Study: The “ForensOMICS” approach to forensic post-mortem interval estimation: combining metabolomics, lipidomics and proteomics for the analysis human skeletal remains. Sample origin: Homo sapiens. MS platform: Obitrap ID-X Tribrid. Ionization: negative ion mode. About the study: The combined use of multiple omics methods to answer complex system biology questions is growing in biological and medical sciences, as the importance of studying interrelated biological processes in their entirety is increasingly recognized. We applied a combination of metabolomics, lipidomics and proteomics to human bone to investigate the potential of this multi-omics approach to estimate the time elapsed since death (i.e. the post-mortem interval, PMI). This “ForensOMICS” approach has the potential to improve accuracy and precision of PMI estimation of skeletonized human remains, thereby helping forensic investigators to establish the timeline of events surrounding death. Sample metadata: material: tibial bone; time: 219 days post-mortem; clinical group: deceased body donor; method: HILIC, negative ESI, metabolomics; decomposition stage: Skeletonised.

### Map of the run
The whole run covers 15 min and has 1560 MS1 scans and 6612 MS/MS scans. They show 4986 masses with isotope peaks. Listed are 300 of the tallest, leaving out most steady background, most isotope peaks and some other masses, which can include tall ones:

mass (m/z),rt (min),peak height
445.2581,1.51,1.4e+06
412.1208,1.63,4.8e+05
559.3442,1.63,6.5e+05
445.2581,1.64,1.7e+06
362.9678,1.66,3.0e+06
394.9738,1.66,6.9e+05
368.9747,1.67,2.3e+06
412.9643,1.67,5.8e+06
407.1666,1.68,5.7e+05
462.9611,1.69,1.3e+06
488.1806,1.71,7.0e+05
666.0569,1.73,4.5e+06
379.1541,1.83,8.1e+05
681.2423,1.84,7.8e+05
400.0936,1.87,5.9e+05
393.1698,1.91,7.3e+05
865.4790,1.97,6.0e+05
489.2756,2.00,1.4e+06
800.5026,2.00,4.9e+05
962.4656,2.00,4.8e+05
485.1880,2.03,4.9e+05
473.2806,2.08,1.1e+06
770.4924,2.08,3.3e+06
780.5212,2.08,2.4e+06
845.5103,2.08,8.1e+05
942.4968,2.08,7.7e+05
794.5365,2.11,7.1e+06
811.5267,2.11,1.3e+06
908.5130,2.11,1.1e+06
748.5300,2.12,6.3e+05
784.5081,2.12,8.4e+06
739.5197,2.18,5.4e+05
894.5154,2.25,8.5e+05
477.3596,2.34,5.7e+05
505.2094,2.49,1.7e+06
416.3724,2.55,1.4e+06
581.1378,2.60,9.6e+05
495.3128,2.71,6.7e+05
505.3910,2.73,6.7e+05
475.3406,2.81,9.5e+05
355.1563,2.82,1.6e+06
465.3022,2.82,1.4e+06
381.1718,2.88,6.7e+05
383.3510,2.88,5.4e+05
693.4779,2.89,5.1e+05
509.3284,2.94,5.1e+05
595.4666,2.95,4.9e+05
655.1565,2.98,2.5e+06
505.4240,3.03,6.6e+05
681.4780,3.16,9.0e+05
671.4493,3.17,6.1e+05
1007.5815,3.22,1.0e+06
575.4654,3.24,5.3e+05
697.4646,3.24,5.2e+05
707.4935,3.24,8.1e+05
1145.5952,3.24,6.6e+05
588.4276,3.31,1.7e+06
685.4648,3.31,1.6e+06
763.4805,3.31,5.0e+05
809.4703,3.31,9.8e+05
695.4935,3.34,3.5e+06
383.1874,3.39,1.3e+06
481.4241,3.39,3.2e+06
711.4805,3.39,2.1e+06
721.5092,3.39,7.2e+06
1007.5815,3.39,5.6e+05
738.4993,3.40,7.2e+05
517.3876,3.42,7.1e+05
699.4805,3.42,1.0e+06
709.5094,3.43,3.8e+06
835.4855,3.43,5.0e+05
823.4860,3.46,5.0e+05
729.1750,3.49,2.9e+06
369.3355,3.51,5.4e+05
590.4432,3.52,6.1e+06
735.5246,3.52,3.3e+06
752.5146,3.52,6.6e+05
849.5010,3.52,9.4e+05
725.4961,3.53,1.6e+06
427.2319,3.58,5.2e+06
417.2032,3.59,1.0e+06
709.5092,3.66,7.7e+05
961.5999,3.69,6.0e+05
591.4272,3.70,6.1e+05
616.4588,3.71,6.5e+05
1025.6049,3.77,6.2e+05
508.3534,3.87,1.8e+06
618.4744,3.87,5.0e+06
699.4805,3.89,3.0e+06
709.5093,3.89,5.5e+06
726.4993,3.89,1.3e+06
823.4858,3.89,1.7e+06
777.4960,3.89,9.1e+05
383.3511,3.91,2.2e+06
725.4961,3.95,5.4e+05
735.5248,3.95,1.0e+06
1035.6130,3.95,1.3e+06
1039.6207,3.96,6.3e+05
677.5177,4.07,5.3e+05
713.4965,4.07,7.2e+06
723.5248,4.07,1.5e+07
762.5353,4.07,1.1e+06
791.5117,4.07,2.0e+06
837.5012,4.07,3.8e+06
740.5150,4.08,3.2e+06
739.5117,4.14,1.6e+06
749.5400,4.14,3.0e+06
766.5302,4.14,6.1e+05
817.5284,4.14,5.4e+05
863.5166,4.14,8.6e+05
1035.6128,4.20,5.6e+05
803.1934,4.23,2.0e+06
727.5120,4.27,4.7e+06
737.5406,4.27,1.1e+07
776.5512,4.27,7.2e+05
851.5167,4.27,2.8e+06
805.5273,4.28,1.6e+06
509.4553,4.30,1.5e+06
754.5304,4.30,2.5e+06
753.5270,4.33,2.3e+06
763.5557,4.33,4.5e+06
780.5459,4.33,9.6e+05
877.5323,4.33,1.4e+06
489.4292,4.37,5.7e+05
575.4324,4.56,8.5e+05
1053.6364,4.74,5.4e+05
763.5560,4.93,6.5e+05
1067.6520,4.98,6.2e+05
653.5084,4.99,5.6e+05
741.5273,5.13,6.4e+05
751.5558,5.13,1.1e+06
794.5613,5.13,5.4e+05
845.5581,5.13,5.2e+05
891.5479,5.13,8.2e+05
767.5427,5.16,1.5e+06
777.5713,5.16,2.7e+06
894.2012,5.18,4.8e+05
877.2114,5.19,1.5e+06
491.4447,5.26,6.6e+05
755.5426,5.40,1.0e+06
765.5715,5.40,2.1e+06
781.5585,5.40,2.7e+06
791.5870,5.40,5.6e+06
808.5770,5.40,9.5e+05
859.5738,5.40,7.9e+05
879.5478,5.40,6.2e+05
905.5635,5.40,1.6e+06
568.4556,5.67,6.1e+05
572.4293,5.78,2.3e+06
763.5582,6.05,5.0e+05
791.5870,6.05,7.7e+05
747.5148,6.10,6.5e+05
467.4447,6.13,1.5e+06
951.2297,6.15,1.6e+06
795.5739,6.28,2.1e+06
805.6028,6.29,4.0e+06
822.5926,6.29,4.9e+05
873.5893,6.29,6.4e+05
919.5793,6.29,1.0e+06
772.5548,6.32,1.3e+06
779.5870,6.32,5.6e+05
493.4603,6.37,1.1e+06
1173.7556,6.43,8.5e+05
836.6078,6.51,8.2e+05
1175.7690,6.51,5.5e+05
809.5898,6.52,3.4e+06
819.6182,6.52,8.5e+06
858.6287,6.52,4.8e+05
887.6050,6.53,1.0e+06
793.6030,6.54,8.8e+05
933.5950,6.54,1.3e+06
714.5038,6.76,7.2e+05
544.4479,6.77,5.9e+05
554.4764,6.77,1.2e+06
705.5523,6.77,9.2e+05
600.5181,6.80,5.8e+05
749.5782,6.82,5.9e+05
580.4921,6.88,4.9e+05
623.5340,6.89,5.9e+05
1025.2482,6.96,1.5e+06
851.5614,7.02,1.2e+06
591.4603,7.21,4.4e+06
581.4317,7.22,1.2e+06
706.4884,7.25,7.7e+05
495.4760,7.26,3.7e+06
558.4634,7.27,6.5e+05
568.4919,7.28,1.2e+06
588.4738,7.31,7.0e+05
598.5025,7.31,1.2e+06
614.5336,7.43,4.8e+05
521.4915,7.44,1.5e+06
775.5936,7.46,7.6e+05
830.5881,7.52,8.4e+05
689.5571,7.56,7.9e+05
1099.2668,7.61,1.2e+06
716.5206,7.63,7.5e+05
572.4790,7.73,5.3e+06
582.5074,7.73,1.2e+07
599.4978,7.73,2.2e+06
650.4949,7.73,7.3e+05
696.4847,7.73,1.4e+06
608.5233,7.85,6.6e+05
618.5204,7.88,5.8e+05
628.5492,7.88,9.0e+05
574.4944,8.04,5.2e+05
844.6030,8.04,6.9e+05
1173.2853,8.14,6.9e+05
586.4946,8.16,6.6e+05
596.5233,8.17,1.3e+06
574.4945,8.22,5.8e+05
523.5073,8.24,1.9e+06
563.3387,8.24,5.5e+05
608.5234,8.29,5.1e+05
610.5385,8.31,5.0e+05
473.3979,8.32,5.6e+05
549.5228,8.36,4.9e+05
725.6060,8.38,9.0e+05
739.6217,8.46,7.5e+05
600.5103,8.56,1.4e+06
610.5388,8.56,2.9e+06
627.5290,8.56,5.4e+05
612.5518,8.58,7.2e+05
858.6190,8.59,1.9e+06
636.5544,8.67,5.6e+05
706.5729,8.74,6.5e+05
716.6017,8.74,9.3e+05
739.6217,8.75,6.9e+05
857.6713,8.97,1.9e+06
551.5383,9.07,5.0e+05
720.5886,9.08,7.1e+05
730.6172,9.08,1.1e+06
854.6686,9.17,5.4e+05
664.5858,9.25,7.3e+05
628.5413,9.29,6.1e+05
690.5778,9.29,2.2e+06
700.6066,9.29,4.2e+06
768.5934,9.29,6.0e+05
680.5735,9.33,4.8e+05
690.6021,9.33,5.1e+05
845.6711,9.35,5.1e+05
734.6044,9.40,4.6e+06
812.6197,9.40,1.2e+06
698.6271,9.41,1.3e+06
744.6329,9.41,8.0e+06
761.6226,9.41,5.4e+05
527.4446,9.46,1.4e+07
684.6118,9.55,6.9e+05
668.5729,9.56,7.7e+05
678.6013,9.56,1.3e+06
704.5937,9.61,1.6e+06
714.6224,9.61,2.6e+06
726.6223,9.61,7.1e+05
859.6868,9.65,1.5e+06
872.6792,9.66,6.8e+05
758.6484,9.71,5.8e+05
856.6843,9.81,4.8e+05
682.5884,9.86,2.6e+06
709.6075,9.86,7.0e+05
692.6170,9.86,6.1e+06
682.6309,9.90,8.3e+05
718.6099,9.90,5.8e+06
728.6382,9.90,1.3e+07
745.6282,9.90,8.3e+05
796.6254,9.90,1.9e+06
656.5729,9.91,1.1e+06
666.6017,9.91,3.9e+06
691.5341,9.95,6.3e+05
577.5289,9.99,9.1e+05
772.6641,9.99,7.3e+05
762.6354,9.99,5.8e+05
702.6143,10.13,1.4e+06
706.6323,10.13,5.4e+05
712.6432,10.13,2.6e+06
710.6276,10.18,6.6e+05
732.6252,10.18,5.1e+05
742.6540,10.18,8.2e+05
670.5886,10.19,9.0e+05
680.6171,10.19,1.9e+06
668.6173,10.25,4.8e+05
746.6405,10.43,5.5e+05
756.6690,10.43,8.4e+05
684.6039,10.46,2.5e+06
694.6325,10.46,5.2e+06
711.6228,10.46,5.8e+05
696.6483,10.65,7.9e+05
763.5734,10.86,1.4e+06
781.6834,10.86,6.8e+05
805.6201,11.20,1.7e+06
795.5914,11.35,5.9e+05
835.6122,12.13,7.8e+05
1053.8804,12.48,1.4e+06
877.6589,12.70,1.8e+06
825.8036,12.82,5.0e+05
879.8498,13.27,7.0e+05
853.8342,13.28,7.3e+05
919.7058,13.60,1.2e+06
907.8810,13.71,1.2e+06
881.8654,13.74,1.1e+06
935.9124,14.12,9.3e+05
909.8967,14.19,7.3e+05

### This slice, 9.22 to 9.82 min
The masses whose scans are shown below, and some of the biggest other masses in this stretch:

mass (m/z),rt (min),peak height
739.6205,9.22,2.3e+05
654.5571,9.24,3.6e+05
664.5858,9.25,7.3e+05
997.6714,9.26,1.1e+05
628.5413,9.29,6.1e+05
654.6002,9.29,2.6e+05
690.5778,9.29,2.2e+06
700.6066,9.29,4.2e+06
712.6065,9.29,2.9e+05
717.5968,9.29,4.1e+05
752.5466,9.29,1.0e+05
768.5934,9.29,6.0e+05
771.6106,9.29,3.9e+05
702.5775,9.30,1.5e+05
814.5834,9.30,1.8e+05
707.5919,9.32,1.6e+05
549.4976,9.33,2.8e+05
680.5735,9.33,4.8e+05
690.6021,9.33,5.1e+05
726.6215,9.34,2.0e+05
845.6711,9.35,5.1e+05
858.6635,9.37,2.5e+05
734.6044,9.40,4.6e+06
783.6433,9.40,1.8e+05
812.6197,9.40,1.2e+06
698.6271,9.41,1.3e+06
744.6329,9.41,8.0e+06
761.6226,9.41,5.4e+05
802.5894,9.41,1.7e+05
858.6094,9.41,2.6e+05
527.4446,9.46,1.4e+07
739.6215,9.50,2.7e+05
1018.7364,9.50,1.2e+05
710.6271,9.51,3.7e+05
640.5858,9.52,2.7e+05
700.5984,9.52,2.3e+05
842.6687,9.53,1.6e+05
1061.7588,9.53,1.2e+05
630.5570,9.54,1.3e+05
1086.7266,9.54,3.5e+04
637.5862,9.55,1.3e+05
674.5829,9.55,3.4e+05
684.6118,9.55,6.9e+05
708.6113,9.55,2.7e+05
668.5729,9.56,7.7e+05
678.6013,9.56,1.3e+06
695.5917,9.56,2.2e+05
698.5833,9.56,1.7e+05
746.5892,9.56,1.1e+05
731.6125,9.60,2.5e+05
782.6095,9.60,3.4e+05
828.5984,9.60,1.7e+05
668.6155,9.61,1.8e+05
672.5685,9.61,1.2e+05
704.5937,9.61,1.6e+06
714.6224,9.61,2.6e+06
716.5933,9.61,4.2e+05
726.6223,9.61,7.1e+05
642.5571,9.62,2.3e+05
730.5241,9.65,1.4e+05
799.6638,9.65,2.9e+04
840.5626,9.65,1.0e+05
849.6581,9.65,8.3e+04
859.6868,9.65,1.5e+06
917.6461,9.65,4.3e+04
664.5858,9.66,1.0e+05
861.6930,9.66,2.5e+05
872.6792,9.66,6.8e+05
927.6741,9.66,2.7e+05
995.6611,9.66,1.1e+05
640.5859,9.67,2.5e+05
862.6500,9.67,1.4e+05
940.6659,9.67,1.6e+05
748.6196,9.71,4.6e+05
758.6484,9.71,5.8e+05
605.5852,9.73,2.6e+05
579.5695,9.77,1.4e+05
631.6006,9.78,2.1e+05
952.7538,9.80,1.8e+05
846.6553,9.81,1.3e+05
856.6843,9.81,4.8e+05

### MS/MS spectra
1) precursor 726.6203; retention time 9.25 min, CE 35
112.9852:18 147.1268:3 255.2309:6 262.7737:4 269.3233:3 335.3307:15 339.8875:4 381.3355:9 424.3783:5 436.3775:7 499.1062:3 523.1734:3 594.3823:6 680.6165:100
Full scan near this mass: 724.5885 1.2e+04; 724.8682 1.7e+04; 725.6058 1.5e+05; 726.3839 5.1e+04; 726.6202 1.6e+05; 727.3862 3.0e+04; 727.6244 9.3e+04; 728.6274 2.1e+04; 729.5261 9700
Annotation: Mass differences fit CH2O2 to 680.6165. Tentative composition C43H84NO7-. This scan alone may not settle the call. Confidence 0.73.

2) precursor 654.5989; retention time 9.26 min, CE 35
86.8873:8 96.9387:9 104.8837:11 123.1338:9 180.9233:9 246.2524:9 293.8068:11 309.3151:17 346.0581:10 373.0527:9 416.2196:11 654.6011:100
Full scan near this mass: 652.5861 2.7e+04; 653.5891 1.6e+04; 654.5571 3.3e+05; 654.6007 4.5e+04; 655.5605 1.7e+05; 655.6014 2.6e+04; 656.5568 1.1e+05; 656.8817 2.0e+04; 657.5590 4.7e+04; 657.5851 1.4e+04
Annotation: The ion is C40H80NO5-. This ion alone may not settle the call. The spectrum may be mixed.

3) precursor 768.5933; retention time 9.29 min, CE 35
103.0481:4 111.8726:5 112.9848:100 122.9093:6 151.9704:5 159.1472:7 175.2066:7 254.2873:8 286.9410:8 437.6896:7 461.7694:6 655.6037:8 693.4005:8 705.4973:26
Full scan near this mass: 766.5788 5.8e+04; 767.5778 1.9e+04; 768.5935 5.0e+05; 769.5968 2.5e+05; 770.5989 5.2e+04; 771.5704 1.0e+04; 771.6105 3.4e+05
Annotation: Elutes with scan 2, and the two masses fit one molecule, C40H81NO5, as [M-H]- there and [M+CF3COO]- here. Without that clue: The ion is C42H83NNaO9-. This ion alone may not settle the call. Confidence 0.94.

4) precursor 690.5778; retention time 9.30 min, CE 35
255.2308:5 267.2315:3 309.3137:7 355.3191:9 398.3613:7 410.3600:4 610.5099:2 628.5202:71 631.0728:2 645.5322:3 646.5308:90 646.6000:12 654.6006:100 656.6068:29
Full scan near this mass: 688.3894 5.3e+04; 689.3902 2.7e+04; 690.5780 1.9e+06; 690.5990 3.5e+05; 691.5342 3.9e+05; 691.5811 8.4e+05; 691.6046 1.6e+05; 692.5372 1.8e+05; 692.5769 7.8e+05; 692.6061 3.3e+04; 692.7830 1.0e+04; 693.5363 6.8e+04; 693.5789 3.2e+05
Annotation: Comes out with scan 2, and together they fit one molecule, C40H81NO5, as [M-H]- there and [M+Cl]- here. The ion is then C40H81ClNO5-.

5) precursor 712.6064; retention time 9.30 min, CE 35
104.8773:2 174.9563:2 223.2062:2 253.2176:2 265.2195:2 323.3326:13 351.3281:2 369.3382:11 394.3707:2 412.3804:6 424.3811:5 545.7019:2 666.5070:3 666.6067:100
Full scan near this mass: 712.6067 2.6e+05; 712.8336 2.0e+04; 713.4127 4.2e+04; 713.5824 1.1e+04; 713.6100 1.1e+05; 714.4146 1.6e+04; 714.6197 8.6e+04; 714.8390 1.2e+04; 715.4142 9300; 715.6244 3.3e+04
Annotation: Fragment formulas: 666.6067 C41H80NO5-, 323.3326 C22H43O-. The ion is C42H82NO7-. Confidence 1.00. Class: Sphingolipids.

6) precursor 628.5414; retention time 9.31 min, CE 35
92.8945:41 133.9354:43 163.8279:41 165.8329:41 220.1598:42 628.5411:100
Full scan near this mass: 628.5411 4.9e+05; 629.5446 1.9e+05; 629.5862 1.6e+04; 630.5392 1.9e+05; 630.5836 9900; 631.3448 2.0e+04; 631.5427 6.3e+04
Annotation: Likely inorganic or metal-containing ion. Confidence 0.65.

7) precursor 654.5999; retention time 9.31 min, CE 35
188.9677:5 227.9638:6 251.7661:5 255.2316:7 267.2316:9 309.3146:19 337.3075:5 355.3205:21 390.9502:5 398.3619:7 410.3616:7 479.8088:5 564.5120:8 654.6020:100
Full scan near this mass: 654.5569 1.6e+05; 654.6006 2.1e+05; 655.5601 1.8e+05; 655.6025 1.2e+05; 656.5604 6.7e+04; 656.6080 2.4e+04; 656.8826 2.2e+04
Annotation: Elutes with scan 4, and the two masses fit one molecule, C40H81NO5, as [M+Cl]- there and [M-H]- here. [M-H]- of Cer 40:0;O4, C40H81NO5. This ion alone may not settle the call. Confidence 0.92.

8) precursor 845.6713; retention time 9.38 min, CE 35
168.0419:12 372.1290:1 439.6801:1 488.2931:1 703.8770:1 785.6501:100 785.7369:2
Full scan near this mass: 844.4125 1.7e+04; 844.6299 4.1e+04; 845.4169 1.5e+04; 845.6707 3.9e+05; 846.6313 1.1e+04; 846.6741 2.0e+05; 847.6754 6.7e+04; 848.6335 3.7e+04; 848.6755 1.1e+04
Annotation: Fragments: 785.6501 C45H90N2O6P-, 168.0419 C4H11NO4P-. Level 3: SM 41:1;O2 | C46H93N2O6P | [M+HCOO]-. Only the total of carbons and double bonds is known.

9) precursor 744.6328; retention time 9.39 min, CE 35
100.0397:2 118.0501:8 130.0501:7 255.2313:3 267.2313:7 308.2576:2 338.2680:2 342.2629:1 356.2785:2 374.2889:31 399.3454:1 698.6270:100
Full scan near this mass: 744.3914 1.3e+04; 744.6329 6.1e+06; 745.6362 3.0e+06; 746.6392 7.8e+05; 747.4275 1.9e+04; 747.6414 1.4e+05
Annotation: Assigned ions: 698.6270 C42H84NO6-, 374.2889 C20H40NO5-, 118.0501 C4H8NO3-. The ion is C43H86NO8-. Confidence 0.99. Class: Sphingolipids.

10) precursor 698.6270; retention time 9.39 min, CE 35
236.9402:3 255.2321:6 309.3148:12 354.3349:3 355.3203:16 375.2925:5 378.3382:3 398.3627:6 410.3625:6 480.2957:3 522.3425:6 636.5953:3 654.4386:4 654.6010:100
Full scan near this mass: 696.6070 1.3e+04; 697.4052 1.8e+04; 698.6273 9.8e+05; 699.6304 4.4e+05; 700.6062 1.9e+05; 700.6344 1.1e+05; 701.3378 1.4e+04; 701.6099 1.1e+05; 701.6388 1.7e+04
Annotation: Comes out with scan 9, and together they fit one molecule, C42H85NO6, as [M+HCOO]- there and [M-H]- here. Probably Cer 42:0;O5, C42H85NO6, as [M-H]-. This ion alone may not settle the call. Confidence 0.89.

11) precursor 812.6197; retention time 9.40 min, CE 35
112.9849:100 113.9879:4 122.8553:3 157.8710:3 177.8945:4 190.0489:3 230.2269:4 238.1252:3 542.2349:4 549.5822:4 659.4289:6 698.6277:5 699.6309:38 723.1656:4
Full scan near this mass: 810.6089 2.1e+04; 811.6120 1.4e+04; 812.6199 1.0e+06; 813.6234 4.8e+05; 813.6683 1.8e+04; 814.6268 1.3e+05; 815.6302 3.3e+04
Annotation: Appears at about the same time as scan 10, and the two masses fit one molecule, C42H85NO6, as [M-H]- there and [M+CF3COO]- here. Going by this scan only: The ion is C44H87NNaO10-. This ion alone may not settle the call. Confidence 0.93.

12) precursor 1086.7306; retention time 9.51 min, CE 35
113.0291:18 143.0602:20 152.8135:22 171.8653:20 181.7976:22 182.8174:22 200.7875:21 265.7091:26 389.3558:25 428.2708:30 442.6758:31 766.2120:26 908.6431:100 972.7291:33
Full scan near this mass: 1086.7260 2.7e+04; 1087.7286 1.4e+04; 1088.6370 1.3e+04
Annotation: Tentative composition C56H105NNaO17-. This ion alone may not settle the call. Some main peaks are unassigned, so the spectrum may be mixed.

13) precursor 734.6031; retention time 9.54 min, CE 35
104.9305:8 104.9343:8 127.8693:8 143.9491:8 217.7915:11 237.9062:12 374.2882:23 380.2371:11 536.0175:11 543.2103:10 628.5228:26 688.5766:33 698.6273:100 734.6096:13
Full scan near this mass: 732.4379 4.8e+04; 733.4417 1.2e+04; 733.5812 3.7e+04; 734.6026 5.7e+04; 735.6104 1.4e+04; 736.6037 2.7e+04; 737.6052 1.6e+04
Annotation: Comes out with scan 10, and together they fit one molecule, C42H85NO6, as [M-H]- there and [M+Cl]- here. Mass differences fit HCl to 698.6273. A weak lead: Cer 42:0;O5, C42H85NO6, [M+Cl]-. This scan alone may not settle the call. Confidence 0.67.

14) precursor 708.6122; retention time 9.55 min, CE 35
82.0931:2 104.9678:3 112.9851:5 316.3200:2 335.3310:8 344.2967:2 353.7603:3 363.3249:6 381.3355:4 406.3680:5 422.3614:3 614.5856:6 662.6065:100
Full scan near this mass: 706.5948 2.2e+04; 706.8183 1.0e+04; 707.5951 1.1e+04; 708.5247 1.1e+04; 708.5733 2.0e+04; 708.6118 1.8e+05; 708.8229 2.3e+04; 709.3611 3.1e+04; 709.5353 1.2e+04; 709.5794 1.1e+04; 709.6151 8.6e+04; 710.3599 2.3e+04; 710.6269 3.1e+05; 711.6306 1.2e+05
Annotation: The ion is C43H82NO6-. Confidence 0.99. Class: Sphingolipids.

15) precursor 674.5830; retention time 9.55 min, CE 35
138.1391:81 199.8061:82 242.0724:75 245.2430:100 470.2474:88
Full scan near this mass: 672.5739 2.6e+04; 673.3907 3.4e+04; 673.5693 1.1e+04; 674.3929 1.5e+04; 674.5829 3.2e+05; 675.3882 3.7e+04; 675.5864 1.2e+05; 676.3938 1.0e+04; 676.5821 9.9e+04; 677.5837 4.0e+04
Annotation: Tentative composition C40H81ClNO4-. This ion alone may not settle the call. Some main peaks are unassigned, so the spectrum may be mixed.

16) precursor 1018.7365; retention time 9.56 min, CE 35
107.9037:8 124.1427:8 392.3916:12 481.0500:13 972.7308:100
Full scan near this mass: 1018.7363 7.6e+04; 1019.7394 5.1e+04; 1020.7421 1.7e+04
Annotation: Mass differences fit CH2O2 to 972.7308. Peaks explained: 972.7308 C54H102NO13-, 392.3916 C26H50NO-. Tentative composition C55H104NO15-. Confidence 0.72.

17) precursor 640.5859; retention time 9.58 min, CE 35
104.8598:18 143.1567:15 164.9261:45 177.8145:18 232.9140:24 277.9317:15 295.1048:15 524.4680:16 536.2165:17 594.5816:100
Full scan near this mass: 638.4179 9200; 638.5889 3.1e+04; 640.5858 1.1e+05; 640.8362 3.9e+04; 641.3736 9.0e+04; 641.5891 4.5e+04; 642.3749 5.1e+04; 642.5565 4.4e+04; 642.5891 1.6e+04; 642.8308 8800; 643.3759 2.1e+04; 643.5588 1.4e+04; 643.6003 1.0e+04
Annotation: Mass differences fit CH2O2 to 594.5816. Peaks explained: 594.5816 C38H76NO3-, 524.4680 C32H62NO4-. Tentative composition C39H78NO5-. Some main peaks are unassigned, so the spectrum may be mixed.

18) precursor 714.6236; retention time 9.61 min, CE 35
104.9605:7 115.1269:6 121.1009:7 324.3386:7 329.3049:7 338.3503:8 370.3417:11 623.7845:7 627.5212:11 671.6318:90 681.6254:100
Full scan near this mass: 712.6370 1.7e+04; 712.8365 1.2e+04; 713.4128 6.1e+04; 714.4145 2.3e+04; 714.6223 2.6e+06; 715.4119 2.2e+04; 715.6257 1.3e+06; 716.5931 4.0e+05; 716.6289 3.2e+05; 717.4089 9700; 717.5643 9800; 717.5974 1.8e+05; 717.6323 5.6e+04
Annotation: Tentative composition C42H84NO7-. This ion alone may not settle the call.

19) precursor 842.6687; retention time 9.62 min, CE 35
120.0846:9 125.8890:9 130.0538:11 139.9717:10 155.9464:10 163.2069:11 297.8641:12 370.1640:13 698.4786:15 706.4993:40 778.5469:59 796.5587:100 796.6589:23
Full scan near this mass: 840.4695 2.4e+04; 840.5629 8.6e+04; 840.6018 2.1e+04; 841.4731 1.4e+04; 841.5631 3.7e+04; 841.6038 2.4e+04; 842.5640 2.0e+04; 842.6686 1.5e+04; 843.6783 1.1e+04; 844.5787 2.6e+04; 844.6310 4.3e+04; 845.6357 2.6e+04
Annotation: The ion is C48H92NO10-. Some main peaks are unassigned, so the spectrum may be mixed. The spectrum may be mixed.

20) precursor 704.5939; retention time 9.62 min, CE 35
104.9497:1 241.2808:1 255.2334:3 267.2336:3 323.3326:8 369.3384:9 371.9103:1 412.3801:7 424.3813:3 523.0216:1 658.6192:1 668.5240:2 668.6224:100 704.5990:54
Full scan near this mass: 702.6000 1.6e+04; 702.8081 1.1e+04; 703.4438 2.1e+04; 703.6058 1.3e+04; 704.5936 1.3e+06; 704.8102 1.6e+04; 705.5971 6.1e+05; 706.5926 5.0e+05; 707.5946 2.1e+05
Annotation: Comes out with scan 18, and the two masses fit one molecule, C41H83NO5, as [M+HCOO]- there and [M+Cl]- here. Peaks explained: 668.6224 C41H82NO5-, 412.3801 C25H50NO3-, 323.3326 C22H43O-. Probably Cer 41:0;O4, C41H83NO5, as [M+Cl]-. Confidence 0.73.

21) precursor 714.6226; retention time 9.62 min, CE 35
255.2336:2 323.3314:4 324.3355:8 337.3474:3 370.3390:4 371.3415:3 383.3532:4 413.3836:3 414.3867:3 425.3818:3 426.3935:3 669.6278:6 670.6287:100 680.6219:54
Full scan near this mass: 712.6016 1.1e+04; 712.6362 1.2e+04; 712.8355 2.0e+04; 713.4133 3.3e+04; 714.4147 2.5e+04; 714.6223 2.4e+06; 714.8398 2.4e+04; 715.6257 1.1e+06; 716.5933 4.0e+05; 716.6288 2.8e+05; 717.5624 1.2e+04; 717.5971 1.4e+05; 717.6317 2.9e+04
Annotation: Appears at about the same time as scan 20, and the two masses fit one molecule, C41H83NO5, as [M+Cl]- there and [M+HCOO]- here. Going by this scan only: Mass differences fit CO2 to 670.6287. Fragments: 670.6287 C41H84NO5-, 323.3314 C22H43O-. A weak lead: Cer 40:0;O4, C40H81NO5, [M+CH3COO]-. Confidence 0.57.

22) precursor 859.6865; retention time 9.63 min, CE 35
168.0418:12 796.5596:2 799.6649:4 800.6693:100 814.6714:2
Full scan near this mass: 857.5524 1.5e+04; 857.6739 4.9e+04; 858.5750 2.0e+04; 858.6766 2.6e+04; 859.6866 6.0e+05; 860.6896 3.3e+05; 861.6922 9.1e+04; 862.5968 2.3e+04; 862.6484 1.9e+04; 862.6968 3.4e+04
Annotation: Assigned ions: 799.6649 C46H92N2O6P-, 168.0418 C4H11NO4P-. Probably SM 42:1;O2, C47H95N2O6P, as [M+HCOO]-. Confidence 0.71.

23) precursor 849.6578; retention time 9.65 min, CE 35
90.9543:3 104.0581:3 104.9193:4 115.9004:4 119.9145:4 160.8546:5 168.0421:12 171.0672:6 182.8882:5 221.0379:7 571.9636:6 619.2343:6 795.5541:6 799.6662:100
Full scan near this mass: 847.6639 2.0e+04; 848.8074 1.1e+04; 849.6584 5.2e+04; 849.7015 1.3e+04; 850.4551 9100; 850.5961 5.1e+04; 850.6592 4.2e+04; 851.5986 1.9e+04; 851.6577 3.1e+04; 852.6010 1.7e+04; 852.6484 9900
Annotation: Elutes with scan 22, and the two masses fit one molecule, C47H95N2O6P, as [M+HCOO]- there and [M+Cl]- here. A weak lead: SM 42:1;O2, C47H95N2O6P, [M+Cl]-. This scan alone may not settle the call. Confidence 0.66.

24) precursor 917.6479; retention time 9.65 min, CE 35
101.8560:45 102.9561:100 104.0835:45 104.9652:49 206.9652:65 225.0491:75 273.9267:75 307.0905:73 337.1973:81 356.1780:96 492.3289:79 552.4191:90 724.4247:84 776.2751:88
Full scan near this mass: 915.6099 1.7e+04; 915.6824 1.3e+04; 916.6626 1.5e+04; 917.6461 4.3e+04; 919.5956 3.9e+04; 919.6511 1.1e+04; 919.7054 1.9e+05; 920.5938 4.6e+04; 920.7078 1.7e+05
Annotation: Tentative composition C48H96ClN2NaO8P-. This ion alone may not settle the call. Confidence 0.59.

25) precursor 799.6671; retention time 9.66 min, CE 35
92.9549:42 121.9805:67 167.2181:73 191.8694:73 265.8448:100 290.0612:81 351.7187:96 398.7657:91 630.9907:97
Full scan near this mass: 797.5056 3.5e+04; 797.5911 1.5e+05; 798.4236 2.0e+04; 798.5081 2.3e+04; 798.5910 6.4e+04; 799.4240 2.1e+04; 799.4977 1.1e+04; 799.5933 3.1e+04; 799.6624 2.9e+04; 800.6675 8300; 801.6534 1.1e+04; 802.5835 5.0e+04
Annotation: The ion is C46H92N2O6P-. This ion alone may not settle the call. Some main peaks are unassigned, so the spectrum may be mixed. The spectrum may be mixed.

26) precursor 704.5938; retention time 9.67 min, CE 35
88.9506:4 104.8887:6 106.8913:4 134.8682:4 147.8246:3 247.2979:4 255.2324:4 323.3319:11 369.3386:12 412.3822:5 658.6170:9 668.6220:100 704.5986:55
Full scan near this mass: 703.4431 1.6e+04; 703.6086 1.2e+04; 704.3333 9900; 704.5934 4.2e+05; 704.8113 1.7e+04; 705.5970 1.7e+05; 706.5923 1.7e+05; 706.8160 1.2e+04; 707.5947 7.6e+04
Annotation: Elutes with scan 18, and together they fit one molecule, C41H83NO5, as [M+HCOO]- there and [M+Cl]- here. Peaks explained: 668.6220 C41H82NO5-, 323.3319 C22H43O-. Probably Cer 41:0;O4, C41H83NO5, as [M+Cl]-. Confidence 0.72.

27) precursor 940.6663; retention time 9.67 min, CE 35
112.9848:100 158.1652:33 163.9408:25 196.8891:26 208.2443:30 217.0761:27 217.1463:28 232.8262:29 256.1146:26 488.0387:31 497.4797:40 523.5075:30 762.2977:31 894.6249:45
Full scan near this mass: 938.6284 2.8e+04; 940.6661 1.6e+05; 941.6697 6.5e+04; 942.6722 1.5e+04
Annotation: Mass differences fit C2H6O to 894.6249. The ion is C50H95NNaO13-. This ion alone may not settle the call.

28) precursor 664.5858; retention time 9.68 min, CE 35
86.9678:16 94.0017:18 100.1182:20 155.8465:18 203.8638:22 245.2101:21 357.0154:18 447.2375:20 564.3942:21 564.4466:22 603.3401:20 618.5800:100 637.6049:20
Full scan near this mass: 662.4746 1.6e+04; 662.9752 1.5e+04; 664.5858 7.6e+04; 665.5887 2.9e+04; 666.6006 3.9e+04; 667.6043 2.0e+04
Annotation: Mass differences fit CH2O2 to 618.5800. Fragment formulas: 618.5800 C40H76NO3-, 245.2101 C14H29O3-. Tentative composition C41H78NO5-. Some main peaks are unassigned, so the spectrum may be mixed.

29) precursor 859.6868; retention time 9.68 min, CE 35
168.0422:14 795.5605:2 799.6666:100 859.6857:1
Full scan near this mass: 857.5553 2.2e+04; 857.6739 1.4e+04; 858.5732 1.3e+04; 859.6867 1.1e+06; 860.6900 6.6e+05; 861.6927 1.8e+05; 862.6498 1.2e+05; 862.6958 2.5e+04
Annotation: Mass differences fit C2H4O2 to 799.6666. Fragments: 799.6666 C46H92N2O6P-, 168.0422 C4H11NO4P-. Probably SM 42:1;O2, C47H95N2O6P, as [M+HCOO]-. Confidence 0.74.

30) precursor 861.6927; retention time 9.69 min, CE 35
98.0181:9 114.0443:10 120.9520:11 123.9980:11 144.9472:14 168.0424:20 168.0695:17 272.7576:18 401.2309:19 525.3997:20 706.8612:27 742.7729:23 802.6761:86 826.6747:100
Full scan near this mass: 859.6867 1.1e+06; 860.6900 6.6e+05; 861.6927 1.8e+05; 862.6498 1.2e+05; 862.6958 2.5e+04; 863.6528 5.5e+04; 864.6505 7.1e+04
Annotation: Tentative composition C48H96N2O8P-. The selected precursor is its M+2 isotope peak.

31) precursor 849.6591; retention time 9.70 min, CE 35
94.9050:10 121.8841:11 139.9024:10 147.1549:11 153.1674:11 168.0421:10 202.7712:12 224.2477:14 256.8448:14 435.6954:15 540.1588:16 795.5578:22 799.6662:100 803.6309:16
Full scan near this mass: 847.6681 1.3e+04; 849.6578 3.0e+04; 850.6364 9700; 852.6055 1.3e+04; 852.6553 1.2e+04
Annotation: Appears at about the same time as scan 22, and the two masses fit one molecule, C47H95N2O6P, as [M+HCOO]- there and [M+Cl]- here. The ion is then C47H95ClN2O6P-.

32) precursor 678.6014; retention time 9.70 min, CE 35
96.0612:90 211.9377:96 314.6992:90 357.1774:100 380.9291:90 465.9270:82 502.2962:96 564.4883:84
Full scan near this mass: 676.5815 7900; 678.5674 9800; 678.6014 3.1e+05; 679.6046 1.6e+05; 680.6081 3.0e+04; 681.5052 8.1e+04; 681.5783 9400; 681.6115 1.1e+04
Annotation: The ion is C42H80NO5-. This scan alone may not settle the call. Some main peaks are unassigned, so the spectrum may be mixed.

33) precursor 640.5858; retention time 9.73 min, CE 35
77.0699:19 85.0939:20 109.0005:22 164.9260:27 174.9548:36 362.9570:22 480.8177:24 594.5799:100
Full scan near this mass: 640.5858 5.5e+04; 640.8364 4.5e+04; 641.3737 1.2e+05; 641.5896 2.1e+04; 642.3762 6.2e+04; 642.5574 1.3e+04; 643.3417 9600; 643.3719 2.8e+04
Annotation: Mass differences fit CH2O2 to 594.5799. Tentative composition C39H78NO5-. Some main peaks are unassigned, so the spectrum may be mixed.

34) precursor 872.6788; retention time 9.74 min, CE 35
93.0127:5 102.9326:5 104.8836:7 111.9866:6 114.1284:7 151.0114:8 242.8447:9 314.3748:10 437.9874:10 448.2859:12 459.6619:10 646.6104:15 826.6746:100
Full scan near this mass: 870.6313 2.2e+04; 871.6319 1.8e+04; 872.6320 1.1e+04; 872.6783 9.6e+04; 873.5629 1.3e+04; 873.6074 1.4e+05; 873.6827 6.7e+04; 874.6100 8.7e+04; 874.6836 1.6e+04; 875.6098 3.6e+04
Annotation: Mass differences fit CH2O2 to 826.6746. Fragments: 826.6746 C48H92NO9-, 646.6104 C42H80NO3-, 114.1284 C7H16N-. Tentative composition C49H94NO11-. Confidence 0.53.

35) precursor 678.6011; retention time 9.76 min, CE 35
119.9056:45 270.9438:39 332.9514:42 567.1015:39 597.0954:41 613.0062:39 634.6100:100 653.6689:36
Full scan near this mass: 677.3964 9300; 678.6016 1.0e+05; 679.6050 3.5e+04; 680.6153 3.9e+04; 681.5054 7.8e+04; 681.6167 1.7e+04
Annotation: Likely inorganic or metal-containing ion. Confidence 0.65.

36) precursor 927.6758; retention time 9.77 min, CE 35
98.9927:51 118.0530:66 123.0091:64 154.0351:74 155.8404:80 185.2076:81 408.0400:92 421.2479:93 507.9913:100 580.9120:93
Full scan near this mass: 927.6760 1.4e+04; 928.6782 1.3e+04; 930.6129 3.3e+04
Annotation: Comes out with scan 22, and together they fit one molecule, C47H95N2O6P, as [M+HCOO]- there and [M+HCOO+HCOONa]- here. The ion is then C49H97N2NaO10P-.

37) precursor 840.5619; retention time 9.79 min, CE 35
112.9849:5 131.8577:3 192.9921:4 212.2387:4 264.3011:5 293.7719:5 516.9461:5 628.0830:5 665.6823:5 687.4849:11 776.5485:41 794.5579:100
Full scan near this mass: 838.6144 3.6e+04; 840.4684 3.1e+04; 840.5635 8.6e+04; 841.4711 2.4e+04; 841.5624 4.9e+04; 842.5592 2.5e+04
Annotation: Mass differences fit CH2O2 to 794.5579, CH2O2 + H2O to 776.5485. No confident formula. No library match.

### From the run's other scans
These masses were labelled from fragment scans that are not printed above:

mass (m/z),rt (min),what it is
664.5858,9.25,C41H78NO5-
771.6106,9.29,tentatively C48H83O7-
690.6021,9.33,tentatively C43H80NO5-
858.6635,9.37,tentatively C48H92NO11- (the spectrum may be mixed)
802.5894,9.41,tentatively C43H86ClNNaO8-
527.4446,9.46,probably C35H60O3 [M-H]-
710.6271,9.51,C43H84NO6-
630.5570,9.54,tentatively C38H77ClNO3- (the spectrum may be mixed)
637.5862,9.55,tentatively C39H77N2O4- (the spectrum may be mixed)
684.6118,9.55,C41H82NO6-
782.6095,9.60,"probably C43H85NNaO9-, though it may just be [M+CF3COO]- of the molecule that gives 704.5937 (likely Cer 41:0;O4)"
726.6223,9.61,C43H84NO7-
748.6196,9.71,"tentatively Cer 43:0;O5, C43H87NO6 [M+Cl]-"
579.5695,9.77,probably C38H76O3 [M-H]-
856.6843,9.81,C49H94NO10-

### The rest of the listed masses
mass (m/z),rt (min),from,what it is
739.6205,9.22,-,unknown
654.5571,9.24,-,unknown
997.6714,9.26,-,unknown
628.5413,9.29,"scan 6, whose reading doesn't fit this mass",unknown
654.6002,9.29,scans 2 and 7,"likely Cer 40:0;O4, C40H81NO5 [M-H]-"
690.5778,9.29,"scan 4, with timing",probably [M+Cl]- of the molecule that gives 654.6002 (likely Cer 40:0;O4)
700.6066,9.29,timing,probably [M+HCOO]- of the molecule that gives 654.6002 (likely Cer 40:0;O4)
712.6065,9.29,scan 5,C42H82NO7-
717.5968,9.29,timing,probably [M+NO3]- of the molecule that gives 654.6002 (likely Cer 40:0;O4)
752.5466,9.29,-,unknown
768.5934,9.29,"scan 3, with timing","probably C42H83NNaO9-, though it may just be [M+CF3COO]- of the molecule that gives 654.6002 (likely Cer 40:0;O4)"
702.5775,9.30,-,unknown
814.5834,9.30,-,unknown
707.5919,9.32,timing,probably [M+NO3]- of the molecule that gives 690.6021 (tentatively C42H79NO3)
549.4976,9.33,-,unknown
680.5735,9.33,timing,probably [M+Cl]- of the molecule that gives 690.6021 (tentatively C42H79NO3)
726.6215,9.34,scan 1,tentatively C43H84NO7-
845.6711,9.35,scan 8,"SM 41:1;O2, C46H93N2O6P [M+HCOO]-"
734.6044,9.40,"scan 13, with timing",probably [M+Cl]- of the molecule that gives 698.6271 (likely Cer 42:0;O5)
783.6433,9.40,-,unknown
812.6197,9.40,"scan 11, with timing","probably C44H87NNaO10-, though it may just be [M+CF3COO]- of the molecule that gives 698.6271 (likely Cer 42:0;O5)"
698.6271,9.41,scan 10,"likely Cer 42:0;O5, C42H85NO6 [M-H]-"
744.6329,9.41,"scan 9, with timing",probably [M+HCOO]- of the molecule that gives 698.6271 (likely Cer 42:0;O5)
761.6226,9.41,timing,probably [M+NO3]- of the molecule that gives 698.6271 (likely Cer 42:0;O5)
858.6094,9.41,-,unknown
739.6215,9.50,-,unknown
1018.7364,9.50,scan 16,tentatively C55H104NO15-
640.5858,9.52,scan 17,tentatively C39H78NO5- (the spectrum may be mixed)
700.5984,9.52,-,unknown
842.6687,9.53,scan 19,probably C48H92NO10- (the spectrum may be mixed)
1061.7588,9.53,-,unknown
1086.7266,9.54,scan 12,tentatively C56H105NNaO17- (the spectrum may be mixed)
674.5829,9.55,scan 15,tentatively C40H81ClNO4- (the spectrum may be mixed)
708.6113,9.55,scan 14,C43H82NO6-
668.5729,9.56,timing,probably [M+Cl]- of the molecule that gives 678.6013 (C41H79NO3)
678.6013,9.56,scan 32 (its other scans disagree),"probably C42H80NO5- (the spectrum may be mixed), which with 668.5729, 695.5917 and 746.5892 fits [M+HCOO]- of C41H79NO3"
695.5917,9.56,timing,probably [M+NO3]- of the molecule that gives 678.6013 (C41H79NO3)
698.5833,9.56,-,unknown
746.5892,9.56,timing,probably [M+HCOO+HCOONa]- of the molecule that gives 678.6013 (C41H79NO3)
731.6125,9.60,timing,probably [M+NO3]- of the molecule that gives 704.5937 (likely Cer 41:0;O4)
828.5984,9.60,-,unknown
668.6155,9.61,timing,probably [M-H]- of the molecule that gives 704.5937 (likely Cer 41:0;O4)
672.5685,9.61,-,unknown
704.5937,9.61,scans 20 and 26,"likely Cer 41:0;O4, C41H83NO5 [M+Cl]-"
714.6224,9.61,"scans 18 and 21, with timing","tentatively Cer 40:0;O4, C40H81NO5 [M+CH3COO]-, though it may just be [M+HCOO]- of the molecule that gives 704.5937 (likely Cer 41:0;O4)"
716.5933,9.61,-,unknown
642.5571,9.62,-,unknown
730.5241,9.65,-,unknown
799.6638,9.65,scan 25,probably C46H92N2O6P- (the spectrum may be mixed)
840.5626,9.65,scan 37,unknown
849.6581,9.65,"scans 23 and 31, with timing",probably [M+Cl]- of the molecule that gives 859.6868 (likely SM 42:1;O2)
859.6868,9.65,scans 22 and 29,"likely SM 42:1;O2, C47H95N2O6P [M+HCOO]-"
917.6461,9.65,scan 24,tentatively C48H96ClN2NaO8P-
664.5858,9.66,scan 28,tentatively C41H78NO5- (the spectrum may be mixed)
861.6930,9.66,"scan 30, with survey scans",probably an isotope peak of 859.6868
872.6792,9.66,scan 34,"tentatively C49H94NO11-, which with 862.6500 and 940.6659 fits [M+HCOO]- of C48H93NO9"
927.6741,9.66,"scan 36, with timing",probably [M+HCOO+HCOONa]- of the molecule that gives 859.6868 (likely SM 42:1;O2)
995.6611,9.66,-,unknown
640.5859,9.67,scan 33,tentatively C39H78NO5- (the spectrum may be mixed)
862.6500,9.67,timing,probably [M+Cl]- of the molecule that gives 872.6792 (tentatively C48H93NO9)
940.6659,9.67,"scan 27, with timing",probably [M+HCOO+HCOONa]- of the molecule that gives 872.6792 (tentatively C48H93NO9)
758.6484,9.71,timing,probably [M+HCOO]- of the molecule that gives 748.6196 (tentatively Cer 43:0;O5)
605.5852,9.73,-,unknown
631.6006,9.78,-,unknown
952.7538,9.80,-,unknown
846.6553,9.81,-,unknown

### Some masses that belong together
- At 9.29 min, 4 masses probably come from one molecule, likely Cer 40:0;O4 (C40H81NO5): 654.6002 [M-H]-, 700.6066 [M+HCOO]-, 690.5778 [M+Cl]- and 717.5968 [M+NO3]-.
- At 9.33 min, 3 masses probably come from one molecule, C42H79NO3: 690.6021 [M+HCOO]-, 680.5735 [M+Cl]- and 707.5919 [M+NO3]-.
- At 9.41 min, 4 masses probably come from one molecule, likely Cer 42:0;O5 (C42H85NO6): 698.6271 [M-H]-, 744.6329 [M+HCOO]-, 734.6044 [M+Cl]- and 761.6226 [M+NO3]-.
- At 9.56 min, 4 masses probably come from one molecule, C41H79NO3: 678.6013 [M+HCOO]-, 668.5729 [M+Cl]-, 695.5917 [M+NO3]- and 746.5892 [M+HCOO+HCOONa]-.
- At 9.61 min, 3 masses probably come from one molecule, likely Cer 41:0;O4 (C41H83NO5): 704.5937 [M+Cl]-, 668.6155 [M-H]- and 731.6125 [M+NO3]-.
- At 9.65 min, 3 masses probably come from one molecule, likely SM 42:1;O2 (C47H95N2O6P): 859.6868 [M+HCOO]-, 849.6581 [M+Cl]- and 927.6741 [M+HCOO+HCOONa]-.
- At 9.66 min, 3 masses probably come from one molecule, C48H93NO9: 872.6792 [M+HCOO]-, 862.6500 [M+Cl]- and 940.6659 [M+HCOO+HCOONa]-.
- At 9.71 min, 2 masses probably come from one molecule, tentatively Cer 43:0;O5 (C43H87NO6): 748.6196 [M+Cl]- and 758.6484 [M+HCOO]-.